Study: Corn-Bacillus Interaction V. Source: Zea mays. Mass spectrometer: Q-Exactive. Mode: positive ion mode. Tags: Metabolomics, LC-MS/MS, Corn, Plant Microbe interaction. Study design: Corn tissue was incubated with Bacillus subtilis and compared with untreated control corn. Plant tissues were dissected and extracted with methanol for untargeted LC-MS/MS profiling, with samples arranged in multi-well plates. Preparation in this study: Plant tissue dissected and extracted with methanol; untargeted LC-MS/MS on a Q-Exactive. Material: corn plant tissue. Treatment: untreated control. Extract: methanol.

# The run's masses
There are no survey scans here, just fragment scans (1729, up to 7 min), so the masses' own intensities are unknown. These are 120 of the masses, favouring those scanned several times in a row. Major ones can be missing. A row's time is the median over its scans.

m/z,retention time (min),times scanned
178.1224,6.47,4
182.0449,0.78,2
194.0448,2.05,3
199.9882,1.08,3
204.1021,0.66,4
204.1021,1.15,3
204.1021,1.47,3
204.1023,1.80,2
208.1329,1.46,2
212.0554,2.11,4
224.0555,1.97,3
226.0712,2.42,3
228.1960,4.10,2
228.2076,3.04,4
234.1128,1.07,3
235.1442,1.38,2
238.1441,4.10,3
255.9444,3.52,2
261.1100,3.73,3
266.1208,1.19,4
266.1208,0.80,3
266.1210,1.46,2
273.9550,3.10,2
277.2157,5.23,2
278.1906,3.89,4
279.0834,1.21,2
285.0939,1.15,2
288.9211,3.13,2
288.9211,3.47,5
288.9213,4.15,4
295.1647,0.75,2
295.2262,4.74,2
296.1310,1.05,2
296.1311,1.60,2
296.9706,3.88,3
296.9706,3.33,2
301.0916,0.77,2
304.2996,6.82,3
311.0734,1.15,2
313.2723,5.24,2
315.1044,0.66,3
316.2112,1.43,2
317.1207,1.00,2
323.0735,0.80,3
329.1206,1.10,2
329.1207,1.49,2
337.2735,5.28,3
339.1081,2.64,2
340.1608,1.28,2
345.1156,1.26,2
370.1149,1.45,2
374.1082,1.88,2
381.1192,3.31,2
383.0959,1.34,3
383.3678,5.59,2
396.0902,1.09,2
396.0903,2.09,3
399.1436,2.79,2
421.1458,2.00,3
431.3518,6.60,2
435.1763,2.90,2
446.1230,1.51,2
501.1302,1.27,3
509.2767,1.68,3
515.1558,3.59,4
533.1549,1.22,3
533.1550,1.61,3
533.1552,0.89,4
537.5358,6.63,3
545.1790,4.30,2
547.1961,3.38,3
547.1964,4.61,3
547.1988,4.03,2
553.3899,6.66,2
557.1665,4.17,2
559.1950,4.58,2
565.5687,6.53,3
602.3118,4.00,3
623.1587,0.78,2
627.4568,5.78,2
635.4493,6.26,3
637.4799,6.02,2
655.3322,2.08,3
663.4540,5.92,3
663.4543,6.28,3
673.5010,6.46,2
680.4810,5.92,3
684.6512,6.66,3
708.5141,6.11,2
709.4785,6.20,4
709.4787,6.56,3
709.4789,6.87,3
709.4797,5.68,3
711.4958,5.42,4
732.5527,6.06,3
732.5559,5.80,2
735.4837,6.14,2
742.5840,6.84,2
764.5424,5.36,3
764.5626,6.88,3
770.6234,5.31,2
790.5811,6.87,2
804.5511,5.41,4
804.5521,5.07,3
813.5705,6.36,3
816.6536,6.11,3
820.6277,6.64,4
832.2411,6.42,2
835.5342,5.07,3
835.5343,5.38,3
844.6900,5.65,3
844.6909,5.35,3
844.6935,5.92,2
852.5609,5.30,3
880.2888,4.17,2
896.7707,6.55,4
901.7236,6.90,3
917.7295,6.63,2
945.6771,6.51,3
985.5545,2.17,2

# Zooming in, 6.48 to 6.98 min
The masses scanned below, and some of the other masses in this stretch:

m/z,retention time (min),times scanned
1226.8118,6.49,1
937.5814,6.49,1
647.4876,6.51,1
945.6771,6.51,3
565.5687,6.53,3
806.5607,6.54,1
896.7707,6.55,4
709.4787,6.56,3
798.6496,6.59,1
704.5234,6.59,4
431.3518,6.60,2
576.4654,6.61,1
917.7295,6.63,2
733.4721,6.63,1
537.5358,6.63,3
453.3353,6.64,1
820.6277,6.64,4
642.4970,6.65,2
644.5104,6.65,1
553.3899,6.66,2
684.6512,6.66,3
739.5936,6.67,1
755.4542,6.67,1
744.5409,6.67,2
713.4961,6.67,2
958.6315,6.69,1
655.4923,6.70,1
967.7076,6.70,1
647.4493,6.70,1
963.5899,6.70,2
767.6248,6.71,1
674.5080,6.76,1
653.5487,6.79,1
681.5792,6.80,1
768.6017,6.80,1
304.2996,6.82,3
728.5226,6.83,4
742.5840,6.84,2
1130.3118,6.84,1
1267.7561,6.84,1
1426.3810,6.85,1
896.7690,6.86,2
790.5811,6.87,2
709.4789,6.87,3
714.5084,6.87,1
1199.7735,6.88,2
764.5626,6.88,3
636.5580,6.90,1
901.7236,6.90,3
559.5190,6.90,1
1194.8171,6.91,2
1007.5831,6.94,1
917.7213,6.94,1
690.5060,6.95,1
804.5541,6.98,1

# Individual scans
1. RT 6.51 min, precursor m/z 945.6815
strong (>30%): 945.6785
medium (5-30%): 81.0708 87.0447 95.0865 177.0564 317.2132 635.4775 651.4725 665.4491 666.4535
Low-mass fragments fit 87.0447 C4H7O2+. Formula: undetermined. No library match.

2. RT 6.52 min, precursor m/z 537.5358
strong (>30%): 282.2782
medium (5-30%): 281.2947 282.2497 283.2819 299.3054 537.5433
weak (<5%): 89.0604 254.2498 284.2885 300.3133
Ion formula C34H69N2O2+; adduct and structure open.

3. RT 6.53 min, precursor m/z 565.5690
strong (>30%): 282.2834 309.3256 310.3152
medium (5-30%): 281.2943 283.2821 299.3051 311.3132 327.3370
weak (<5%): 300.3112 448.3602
Ion formula C36H73N2O2+; adduct and structure open. A better scan would help confirm this. Much of the strong signal is not assigned to this ion.

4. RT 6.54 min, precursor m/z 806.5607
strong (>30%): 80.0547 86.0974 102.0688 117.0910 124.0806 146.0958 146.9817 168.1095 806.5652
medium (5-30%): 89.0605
Low-mass fragments fit 117.0910 C6H13O2+. Formula: undetermined. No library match.

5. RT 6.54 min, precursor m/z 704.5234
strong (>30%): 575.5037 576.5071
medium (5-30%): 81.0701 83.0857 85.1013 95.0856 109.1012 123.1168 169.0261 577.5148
Ion C38H75NO8P+, likely [M+NH4]+ of C38H71O8P; structure open. Likely class: Glycerophospholipids.
Peaks:
- 575.5037 C37H67O4+
- 169.0261 C4H10O5P+
- 123.1168 C9H15+
- 109.1012 C8H13+
- 95.0856 C7H11+
- 85.1013 C6H13+
- 83.0857 C6H11+
- 81.0701 C6H9+

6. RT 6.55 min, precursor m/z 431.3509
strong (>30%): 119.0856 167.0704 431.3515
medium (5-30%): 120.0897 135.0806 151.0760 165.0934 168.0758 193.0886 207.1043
Tentative composition C28H47O3+. A better scan would help confirm this.
Possible structures for C28H46O3 [M+H]+ (probability):
- CC(=CCC1=C(O)C(C)=C(C)C(=O)C1=O)CCCC(C)CCCC(C)CCCC(C)C, p=0.09
- CC1=C(C)C2=C(CCC(C)(CCCC(C)CCCC(C)CCCC(C)C)O2)C(=O)C1=O, p=0.08
- not listed, p=0.83
Peaks:
- 431.3515 C28H47O3+ precursor
- 167.0704 C9H11O3+
- 151.0760 C9H11O2+
- 135.0806 C9H11O+
- 119.0856 C9H11+

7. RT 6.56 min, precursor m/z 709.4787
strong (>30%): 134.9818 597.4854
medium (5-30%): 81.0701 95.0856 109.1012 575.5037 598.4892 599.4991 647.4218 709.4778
Ion C38H71NaO8P+, likely [M+Na]+ of C38H71O8P; structure open. Likely class: Glycerophospholipids.
Possible structures for C38H71O8P [M+Na]+ (probability):
- CCCCCC=CCC=CCCCCCCCC(=O)OC(COC(=O)CCCCCCCCCCCCCCC)COP(=O)(O)OC, p=0.21
- CCCC=CCC=CCCCCCCCC(=O)OC(COC(=O)CCCCCCCCCCCCCCCCC)COP(=O)(O)OC, p=0.04
- CCCCCC=CCC=CCCCCCCCCCC(=O)OC(COC(=O)CCCCCCCCCCCCC)COP(=O)(O)OC, p=0.03
- CCCCCCC=CCC=CCCCCCCCC(=O)OC(COC(=O)CCCCCCCCCCCCCC)COP(=O)(O)OC, p=0.03
- not listed, p=0.69
Peaks:
- 709.4778 C38H71NaO8P+ precursor
- 575.5037 C37H67O4+
- 134.9818 CH5NaO4P+
- 109.1012 C8H13+
- 95.0856 C7H11+
- 81.0701 C6H9+

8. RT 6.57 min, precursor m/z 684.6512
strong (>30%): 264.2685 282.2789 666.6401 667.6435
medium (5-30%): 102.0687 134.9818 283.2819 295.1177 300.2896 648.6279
Ion C42H86NO5+, likely [M+H]+ of C42H85NO5; structure open.
Peaks:
- 666.6401 C42H84NO4+
- 648.6279 C42H82NO3+
- 300.2896 C18H38NO2+
- 282.2789 C18H36NO+
- 264.2685 C18H34N+

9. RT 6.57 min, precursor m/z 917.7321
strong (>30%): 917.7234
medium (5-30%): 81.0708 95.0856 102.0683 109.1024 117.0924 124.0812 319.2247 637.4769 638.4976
Low-mass fragments fit 95.0856 C7H11+. Formula: undetermined. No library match.

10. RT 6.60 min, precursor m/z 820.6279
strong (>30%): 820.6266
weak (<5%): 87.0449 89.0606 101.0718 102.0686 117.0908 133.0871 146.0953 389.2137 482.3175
Probably HexCer 40:2;O3, C46H87NO9, as [M+Na]+. This ion alone may not settle the call.
Peaks:
- 820.6266 C46H87NNaO9+ precursor
- 117.0908 C6H13O2+
- 87.0449 C4H7O2+

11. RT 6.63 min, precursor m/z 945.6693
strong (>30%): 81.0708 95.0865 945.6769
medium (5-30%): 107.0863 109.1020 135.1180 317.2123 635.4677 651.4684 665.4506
Formula: undetermined. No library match.

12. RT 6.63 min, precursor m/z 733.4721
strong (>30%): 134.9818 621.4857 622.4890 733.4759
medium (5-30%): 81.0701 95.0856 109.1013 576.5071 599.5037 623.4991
Low-mass fragments fit 109.1013 C8H13+, 95.0856 C7H11+, 81.0701 C6H9+. Formula: undetermined. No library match.

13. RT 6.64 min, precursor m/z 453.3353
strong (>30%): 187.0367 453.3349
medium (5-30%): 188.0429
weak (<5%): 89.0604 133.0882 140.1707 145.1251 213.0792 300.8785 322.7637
Ion formula C28H46NaO3+; adduct and structure open. This ion alone may not settle the call.
Peaks:
- 453.3349 C28H46NaO3+ precursor
- 187.0367 C9H8NaO3+

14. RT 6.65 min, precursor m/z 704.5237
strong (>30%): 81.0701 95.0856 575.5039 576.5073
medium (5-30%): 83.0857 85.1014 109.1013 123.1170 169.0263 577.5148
Ion C38H75NO8P+, likely [M+NH4]+ of C38H71O8P; structure open. Likely class: Glycerophospholipids.
Peaks:
- 575.5039 C37H67O4+
- 169.0263 C4H10O5P+
- 123.1170 C9H15+
- 109.1013 C8H13+
- 95.0856 C7H11+
- 85.1014 C6H13+
- 83.0857 C6H11+
- 81.0701 C6H9+

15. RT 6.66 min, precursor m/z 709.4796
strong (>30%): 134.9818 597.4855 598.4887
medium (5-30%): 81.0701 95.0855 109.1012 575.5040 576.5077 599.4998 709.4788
Ion C38H71NaO8P+, likely [M+Na]+ of C38H71O8P; structure open. Likely class: Glycerophospholipids.
Possible structures for C38H71O8P [M+Na]+ (probability):
- CCCCCC=CCC=CCCCCCCCC(=O)OC(COC(=O)CCCCCCCCCCCCCCC)COP(=O)(O)OC, p=0.21
- CCCC=CCC=CCCCCCCCC(=O)OC(COC(=O)CCCCCCCCCCCCCCCCC)COP(=O)(O)OC, p=0.04
- CCCCCC=CCC=CCCCCCCCCCC(=O)OC(COC(=O)CCCCCCCCCCCCC)COP(=O)(O)OC, p=0.03
- CCCCCCC=CCC=CCCCCCCCC(=O)OC(COC(=O)CCCCCCCCCCCCCC)COP(=O)(O)OC, p=0.03
- not listed, p=0.69
Peaks:
- 709.4788 C38H71NaO8P+ precursor
- 599.4998 C37H68NaO4+
- 575.5040 C37H67O4+
- 134.9818 CH5NaO4P+
- 109.1012 C8H13+
- 95.0855 C7H11+
- 81.0701 C6H9+

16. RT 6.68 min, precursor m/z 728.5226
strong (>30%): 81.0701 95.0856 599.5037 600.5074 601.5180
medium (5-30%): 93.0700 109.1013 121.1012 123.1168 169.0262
Tentative composition C40H75NO8P+.
Peaks:
- 601.5180 C39H69O4+
- 599.5037 C39H67O4+
- 169.0262 C4H10O5P+
- 123.1168 C9H15+
- 121.1012 C9H13+
- 109.1013 C8H13+
- 95.0856 C7H11+
- 93.0700 C7H9+
- 81.0701 C6H9+

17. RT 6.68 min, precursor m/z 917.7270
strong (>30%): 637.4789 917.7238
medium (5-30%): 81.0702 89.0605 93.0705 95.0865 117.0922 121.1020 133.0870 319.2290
Low-mass fragments fit 81.0702 C6H9+. Formula: undetermined. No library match.

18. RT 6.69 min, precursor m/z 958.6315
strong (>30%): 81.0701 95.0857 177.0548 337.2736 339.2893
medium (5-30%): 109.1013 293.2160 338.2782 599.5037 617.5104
Low-mass fragments fit 109.1013 C8H13+, 95.0857 C7H11+, 81.0701 C6H9+. Formula: undetermined. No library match.

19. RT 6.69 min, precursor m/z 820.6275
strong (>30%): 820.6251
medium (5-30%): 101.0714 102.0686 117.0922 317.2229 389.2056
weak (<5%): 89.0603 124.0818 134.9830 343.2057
Ion formula C46H87NNaO9+; adduct and structure open. This ion alone may not settle the call.

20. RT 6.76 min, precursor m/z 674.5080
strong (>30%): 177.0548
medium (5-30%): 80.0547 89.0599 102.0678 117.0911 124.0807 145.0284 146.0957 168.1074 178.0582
Low-mass fragments fit 117.0911 C6H13O2+, 89.0599 C4H9O2+. Formula: undetermined. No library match.

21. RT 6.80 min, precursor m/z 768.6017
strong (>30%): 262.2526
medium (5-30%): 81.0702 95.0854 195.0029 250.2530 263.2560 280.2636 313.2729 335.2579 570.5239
Tentatively the lipid HexCer 38:3;O3 (C44H81NO9, [M+H]+). A better scan would help confirm this.
Peaks:
- 570.5239 C38H68NO2+
- 335.2579 C21H35O3+
- 313.2729 C19H37O3+
- 280.2636 C18H34NO+
- 262.2526 C18H32N+
- 250.2530 C17H32N+
- 95.0854 C7H11+
- 81.0702 C6H9+

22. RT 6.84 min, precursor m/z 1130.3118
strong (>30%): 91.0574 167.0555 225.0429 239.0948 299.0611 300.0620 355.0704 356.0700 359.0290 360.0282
Likely siloxane background ion.

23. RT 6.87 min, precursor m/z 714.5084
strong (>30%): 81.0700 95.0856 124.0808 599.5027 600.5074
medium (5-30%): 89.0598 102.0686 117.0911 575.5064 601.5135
Tentative composition C39H73NO8P+.
Peaks:
- 117.0911 C6H13O2+
- 95.0856 C7H11+
- 81.0700 C6H9+

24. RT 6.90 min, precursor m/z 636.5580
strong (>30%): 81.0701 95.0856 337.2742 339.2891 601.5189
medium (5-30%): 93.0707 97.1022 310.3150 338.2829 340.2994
Ion formula C39H74NO5+; adduct and structure open. Likely class: Glycerolipids.
Peaks:
- 601.5189 C39H69O4+
- 340.2994 C24H38N+
- 339.2891 C21H39O3+
- 337.2742 C21H37O3+
- 97.1022 C7H13+
- 95.0856 C7H11+
- 93.0707 C7H9+
- 81.0701 C6H9+

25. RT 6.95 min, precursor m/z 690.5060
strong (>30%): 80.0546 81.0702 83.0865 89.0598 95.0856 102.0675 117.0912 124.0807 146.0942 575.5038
Ion formula C37H73NO8P+; adduct and structure open. Likely class: Glycerophospholipids. A better scan would help confirm this.
Peaks:
- 117.0912 C6H13O2+
- 95.0856 C7H11+
- 83.0865 C6H11+
- 81.0702 C6H9+

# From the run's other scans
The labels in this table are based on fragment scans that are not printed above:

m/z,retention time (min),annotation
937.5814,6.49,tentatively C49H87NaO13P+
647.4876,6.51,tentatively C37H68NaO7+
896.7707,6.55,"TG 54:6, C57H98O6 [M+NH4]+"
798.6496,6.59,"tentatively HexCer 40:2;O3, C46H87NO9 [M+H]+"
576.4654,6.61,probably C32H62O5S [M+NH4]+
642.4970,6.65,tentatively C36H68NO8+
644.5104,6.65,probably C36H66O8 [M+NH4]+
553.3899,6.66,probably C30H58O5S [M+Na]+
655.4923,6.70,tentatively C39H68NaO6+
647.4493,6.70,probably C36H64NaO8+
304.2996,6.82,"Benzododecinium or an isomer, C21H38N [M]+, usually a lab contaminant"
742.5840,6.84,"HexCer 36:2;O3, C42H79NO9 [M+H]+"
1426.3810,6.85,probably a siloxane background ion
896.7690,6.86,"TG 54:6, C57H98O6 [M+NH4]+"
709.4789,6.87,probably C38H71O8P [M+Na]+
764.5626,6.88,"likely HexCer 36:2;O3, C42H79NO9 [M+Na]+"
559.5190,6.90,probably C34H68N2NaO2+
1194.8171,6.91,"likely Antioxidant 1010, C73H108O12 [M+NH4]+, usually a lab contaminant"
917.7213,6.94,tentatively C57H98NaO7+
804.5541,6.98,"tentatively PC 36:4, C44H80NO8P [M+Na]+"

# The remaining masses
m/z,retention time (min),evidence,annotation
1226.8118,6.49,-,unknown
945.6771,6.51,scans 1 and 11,unknown
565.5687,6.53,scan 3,probably C36H73N2O2+ (the spectrum may be mixed)
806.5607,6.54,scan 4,unknown
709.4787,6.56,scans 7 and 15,probably C38H71O8P [M+Na]+
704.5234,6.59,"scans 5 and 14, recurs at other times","probably C38H71O8P [M+NH4]+ (perhaps background, or a peak's tail)"
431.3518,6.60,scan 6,tentatively C28H47O3+
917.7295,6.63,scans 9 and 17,unknown
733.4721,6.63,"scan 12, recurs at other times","unknown (perhaps background, or a peak's tail)"
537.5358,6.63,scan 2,probably C34H69N2O2+
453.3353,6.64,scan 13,probably C28H46NaO3+
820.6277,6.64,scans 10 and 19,"likely HexCer 40:2;O3, C46H87NO9 [M+Na]+"
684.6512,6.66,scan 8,probably C42H85NO5 [M+H]+
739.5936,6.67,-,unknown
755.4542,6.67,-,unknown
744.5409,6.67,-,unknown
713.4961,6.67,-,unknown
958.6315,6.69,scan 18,unknown
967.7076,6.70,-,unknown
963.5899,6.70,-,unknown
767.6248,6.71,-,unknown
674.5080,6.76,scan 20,unknown
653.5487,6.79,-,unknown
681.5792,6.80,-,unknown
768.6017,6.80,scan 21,"tentatively HexCer 38:3;O3, C44H81NO9 [M+H]+"
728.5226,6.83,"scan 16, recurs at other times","tentatively C40H75NO8P+ (perhaps background, or a peak's tail)"
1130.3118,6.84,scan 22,probably a siloxane background ion
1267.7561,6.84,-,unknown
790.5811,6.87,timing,probably [M+Na]+ of the molecule that gives 768.6017 (tentatively HexCer 38:3;O3)
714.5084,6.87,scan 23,tentatively C39H73NO8P+
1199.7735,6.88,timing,"probably [M+Na]+ of the molecule that gives 1194.8171 (likely Antioxidant 1010), usually a lab contaminant"
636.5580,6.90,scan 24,C39H74NO5+
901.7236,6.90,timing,probably [M+Na]+ of the molecule that gives 896.7690 (TG 54:6)
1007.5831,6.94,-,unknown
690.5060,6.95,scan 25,probably C37H73NO8P+

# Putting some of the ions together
- At 6.80 min, 2 masses probably come from one molecule, tentatively HexCer 38:3;O3 (C44H81NO9): 768.6017 [M+H]+ and 790.5811 [M+Na]+.
- At 6.86 min, 2 masses probably come from one molecule, TG 54:6 (C57H98O6): 896.7690 [M+NH4]+ and 901.7236 [M+Na]+.
- At 6.91 min, 2 masses probably come from one molecule, likely Antioxidant 1010 (C73H108O12), usually a lab contaminant: 1194.8171 [M+NH4]+ and 1199.7735 [M+Na]+.